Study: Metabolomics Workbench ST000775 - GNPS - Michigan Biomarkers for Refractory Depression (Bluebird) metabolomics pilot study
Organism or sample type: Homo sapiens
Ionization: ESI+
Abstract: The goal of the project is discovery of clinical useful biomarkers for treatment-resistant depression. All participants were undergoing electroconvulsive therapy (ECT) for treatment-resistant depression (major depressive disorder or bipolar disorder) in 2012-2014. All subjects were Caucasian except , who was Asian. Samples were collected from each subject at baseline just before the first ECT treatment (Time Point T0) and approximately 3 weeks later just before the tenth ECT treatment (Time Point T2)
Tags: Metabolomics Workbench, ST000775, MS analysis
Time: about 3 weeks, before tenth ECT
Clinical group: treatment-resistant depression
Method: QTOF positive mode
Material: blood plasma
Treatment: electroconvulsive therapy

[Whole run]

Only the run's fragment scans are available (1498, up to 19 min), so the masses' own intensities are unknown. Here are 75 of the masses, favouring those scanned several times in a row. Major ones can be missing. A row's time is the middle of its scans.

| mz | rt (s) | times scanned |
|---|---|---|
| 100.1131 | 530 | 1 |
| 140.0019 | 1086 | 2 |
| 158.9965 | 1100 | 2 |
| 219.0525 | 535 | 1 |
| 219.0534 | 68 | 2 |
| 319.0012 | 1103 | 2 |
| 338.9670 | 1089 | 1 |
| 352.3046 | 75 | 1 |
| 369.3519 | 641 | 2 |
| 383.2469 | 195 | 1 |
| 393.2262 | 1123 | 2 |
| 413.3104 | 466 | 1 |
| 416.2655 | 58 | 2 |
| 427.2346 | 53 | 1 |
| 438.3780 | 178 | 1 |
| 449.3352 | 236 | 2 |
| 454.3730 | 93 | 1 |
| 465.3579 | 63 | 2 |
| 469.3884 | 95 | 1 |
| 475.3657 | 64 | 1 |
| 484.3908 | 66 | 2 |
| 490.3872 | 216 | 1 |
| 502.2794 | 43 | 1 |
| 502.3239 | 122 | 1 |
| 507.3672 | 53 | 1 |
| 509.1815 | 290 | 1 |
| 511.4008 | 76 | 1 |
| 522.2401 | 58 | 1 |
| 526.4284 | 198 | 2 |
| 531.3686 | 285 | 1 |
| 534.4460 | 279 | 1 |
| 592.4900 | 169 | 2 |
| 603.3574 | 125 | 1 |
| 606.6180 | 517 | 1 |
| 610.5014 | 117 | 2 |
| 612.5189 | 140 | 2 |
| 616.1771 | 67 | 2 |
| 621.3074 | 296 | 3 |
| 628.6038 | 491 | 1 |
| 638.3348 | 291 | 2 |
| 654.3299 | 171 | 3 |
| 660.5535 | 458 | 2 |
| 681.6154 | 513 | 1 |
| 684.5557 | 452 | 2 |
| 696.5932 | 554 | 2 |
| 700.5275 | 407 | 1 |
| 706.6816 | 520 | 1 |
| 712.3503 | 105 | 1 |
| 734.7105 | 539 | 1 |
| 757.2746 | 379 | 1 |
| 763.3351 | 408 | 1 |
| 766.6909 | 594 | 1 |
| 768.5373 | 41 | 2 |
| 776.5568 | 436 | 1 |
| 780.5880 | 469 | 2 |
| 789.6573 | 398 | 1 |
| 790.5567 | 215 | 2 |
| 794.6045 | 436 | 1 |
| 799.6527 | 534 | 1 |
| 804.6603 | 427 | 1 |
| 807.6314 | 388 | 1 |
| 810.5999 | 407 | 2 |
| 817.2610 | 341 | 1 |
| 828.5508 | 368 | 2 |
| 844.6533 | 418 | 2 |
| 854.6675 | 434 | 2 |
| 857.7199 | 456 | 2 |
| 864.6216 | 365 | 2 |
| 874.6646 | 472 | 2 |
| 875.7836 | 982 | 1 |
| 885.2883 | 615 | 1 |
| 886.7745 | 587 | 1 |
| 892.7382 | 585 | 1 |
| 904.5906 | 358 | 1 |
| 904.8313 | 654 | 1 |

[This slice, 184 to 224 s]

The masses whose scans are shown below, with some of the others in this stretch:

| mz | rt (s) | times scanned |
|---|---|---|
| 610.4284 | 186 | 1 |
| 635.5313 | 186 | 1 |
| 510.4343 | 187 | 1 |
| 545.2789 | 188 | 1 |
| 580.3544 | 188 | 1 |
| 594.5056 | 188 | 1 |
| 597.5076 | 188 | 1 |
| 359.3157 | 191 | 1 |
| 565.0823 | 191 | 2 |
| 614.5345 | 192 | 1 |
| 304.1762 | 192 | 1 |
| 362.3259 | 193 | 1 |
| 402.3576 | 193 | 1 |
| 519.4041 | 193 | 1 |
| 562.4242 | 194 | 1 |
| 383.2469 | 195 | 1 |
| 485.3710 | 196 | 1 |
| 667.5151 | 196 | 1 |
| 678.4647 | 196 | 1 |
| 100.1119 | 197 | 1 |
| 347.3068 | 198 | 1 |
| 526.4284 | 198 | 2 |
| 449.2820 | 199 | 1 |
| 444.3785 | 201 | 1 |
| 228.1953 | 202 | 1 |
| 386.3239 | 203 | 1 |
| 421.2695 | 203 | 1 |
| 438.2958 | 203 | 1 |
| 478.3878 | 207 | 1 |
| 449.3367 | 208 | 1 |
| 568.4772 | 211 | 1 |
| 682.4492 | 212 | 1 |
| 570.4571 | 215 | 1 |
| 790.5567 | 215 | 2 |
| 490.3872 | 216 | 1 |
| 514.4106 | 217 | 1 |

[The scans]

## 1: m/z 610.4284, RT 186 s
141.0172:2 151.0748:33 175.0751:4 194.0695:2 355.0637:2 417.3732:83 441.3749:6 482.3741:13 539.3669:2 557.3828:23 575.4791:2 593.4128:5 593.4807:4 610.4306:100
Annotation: Likely formula C34H56O8 ([M+NH4]+, ion C34H60NO8+). (p = 1.00). Likely class: Prenol lipids.
Possible structures for C34H56O8 [M+NH4]+ (probability):
Cc1c(OC2OC(C(=O)O)C(O)C(O)C2O)cc2c(c1C)OC(C)(CCCC(C)CCCC(C)CCCC(C)C)CC2 (in silico): 0.19
something else: 0.81
Assigned peaks:
m/z 151.0748 C9H11O2+
m/z 175.0751 C11H11O2+
m/z 417.3732 C28H49O2+
m/z 441.3749 C30H49O2+
m/z 482.3741 C32H50O3+•
m/z 557.3828 C34H53O6+
m/z 610.4306 precursor

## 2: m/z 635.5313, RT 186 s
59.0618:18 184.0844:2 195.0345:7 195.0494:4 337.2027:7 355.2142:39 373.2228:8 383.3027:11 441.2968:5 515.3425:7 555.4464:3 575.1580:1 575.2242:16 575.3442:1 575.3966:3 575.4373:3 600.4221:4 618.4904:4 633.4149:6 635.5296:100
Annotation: Best ion formula, uncertain: C38H71N2O5+. Another ion of the same compound would help confirm this.

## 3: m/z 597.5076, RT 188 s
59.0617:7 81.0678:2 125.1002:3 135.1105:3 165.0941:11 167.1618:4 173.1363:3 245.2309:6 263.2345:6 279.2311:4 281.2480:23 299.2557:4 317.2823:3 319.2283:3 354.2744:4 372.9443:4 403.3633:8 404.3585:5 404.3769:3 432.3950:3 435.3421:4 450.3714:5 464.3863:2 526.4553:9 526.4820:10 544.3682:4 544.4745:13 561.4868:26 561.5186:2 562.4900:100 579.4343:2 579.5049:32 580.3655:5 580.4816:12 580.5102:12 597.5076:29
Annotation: Neutral losses: NH3 to 580.4816, 2 H2O to 561.4868.

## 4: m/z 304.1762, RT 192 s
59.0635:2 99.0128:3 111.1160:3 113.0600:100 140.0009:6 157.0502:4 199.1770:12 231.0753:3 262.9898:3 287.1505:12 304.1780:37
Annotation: [M+NH4]+ of C14H22O6; a weak lead is C=C(C)C(=O)OCCOCCOCCOC(=O)C(=C)C or something close to it. (p = 0.52). Likely class: Carboxylic acids and derivatives.
Possible structures for C14H22O6 [M+NH4]+ (probability):
C=C(C)C(=O)OCCOCCOCCOC(=O)C(=C)C: 0.45
something else: 0.55
Assigned peaks:
m/z 113.0600 C6H9O2+
m/z 287.1505 C14H23O6+
m/z 304.1780 precursor

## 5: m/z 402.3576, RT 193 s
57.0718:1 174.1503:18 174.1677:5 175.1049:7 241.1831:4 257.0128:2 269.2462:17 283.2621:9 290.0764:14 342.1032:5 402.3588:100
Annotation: Best ion formula, uncertain: C23H48NO4+. (p = 0.72).
Assigned peaks:
m/z 174.1503 C9H20NO2+
m/z 269.2462 C17H33O2+
m/z 283.2621 C18H35O2+
m/z 402.3588 precursor

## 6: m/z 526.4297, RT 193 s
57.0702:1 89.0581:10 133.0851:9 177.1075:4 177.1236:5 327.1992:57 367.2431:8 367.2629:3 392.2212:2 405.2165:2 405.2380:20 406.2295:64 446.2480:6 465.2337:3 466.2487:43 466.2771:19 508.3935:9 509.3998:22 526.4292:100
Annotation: Ion formula C27H60NO8+; adduct and structure open. A better scan would help confirm this.

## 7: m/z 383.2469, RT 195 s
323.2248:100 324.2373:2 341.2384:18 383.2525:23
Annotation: Neutral losses: C2H2O to 341.2384. Formula candidates: C19H35N4O2S+, score 0.09.

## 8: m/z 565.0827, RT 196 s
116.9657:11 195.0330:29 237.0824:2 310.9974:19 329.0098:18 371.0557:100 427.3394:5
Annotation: Formula candidates: C16H27N2O16P2+, score 0.23.

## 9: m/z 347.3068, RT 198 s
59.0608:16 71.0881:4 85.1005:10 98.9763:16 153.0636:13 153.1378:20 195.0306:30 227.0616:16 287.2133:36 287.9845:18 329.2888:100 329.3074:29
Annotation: Best ion formula, uncertain: C20H44O2P+. A better scan would help confirm this. Much of the strong signal is not assigned to this ion.

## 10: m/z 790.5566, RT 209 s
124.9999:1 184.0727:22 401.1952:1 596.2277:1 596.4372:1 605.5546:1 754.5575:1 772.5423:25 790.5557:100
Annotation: Best ion formula, uncertain: C42H81NO10P+.

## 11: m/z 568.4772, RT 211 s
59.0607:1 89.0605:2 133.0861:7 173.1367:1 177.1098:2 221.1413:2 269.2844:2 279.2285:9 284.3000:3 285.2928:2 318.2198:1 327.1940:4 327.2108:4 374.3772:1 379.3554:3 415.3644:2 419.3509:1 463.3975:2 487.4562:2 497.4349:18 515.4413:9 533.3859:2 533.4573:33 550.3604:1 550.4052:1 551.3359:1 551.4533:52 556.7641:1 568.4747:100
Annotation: Best ion formula, uncertain: C30H66NO8+. The call may need more than this one scan.

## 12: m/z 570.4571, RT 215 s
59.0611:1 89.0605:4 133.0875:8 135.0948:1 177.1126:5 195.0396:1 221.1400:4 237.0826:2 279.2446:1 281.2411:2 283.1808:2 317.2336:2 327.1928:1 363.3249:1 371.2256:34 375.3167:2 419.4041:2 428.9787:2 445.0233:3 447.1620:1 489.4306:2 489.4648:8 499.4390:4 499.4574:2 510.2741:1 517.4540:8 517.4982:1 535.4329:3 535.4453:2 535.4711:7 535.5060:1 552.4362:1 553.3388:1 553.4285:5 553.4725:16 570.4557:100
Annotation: Best ion formula, uncertain: C29H64NO9+.

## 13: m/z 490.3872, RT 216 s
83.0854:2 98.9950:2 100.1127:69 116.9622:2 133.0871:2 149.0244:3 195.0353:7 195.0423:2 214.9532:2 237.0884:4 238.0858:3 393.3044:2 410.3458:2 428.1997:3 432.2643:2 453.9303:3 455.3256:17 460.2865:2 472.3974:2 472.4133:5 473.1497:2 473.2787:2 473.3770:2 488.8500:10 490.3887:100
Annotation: Low-mass fragments fit 100.1127 C6H14N+. Formula candidates: C30H52NO4+, score 0.11.

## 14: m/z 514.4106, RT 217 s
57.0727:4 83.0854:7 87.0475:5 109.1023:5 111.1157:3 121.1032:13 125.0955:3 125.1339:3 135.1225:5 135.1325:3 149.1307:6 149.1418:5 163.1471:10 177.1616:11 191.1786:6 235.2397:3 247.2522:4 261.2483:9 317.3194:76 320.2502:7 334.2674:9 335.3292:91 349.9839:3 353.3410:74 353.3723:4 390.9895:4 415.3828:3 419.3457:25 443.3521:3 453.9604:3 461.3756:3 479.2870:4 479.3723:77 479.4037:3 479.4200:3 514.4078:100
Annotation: Best ion formula, uncertain: C29H56NO6+. (p = 0.69).
Assigned peaks:
m/z 83.0854 C6H11+
m/z 109.1023 C8H13+
m/z 191.1786 C14H23+
m/z 317.3194 C23H41+
m/z 335.3292 C23H43O+
m/z 353.3410 C23H45O2+
m/z 479.3723 C29H51O5+
m/z 514.4078 precursor

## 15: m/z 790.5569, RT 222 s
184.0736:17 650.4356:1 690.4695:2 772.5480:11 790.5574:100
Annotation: Best ion formula, uncertain: C42H81NO10P+. (p = 0.90).
Assigned peaks:
m/z 184.0736 C5H15NO4P+
m/z 650.4356 C33H65NO9P+
m/z 690.4695 C36H69NO9P+
m/z 772.5480 C42H79NO9P+
m/z 790.5574 precursor

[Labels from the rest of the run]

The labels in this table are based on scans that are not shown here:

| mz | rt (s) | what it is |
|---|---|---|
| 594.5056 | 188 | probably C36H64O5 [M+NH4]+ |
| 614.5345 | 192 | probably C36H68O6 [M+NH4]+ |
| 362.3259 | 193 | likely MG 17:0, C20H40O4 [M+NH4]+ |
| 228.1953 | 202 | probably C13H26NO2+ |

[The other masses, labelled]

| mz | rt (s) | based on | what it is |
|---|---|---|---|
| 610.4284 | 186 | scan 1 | probably C34H56O8 [M+NH4]+ |
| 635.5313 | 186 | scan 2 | tentatively C38H71N2O5+ |
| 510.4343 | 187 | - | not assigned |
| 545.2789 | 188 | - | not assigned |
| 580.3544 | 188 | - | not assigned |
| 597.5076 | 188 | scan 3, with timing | probably [M+H]+ of the molecule that gives 614.5345 (C36H68O6) |
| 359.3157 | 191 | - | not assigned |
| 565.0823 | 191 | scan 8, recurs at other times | not assigned (perhaps background, or a peak's tail) |
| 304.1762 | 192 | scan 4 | tentatively C=C(C)C(=O)OCCOCCOCCOC(=O)C(=C)C or an isomer, C14H22O6 [M+NH4]+, usually a lab contaminant |
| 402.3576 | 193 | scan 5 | tentatively C23H48NO4+ |
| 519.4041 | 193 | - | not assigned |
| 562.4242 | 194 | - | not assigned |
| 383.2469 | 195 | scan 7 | not assigned |
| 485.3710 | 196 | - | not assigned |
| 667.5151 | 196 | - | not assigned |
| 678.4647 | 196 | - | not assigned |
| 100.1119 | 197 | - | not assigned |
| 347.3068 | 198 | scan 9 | tentatively C20H44O2P+ (the spectrum may be mixed) |
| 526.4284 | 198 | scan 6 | probably C27H60NO8+, in a PEG-type series, so probably a contaminant |
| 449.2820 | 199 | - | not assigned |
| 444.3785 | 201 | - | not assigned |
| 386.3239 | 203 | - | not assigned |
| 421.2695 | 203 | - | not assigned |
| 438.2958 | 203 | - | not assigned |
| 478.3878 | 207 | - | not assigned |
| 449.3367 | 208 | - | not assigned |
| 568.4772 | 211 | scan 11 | tentatively C30H66NO8+ |
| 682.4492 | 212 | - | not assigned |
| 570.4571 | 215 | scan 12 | tentatively C29H64NO9+, in a PEG-type series, so probably a contaminant |
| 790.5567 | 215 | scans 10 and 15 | tentatively C42H81NO10P+ |
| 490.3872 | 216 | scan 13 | not assigned |
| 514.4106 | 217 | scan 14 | tentatively C29H56NO6+ |

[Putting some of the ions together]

- At 192 s, 2 masses probably come from one molecule, C36H68O6: 614.5345 [M+NH4]+ and 597.5076 [M+H]+.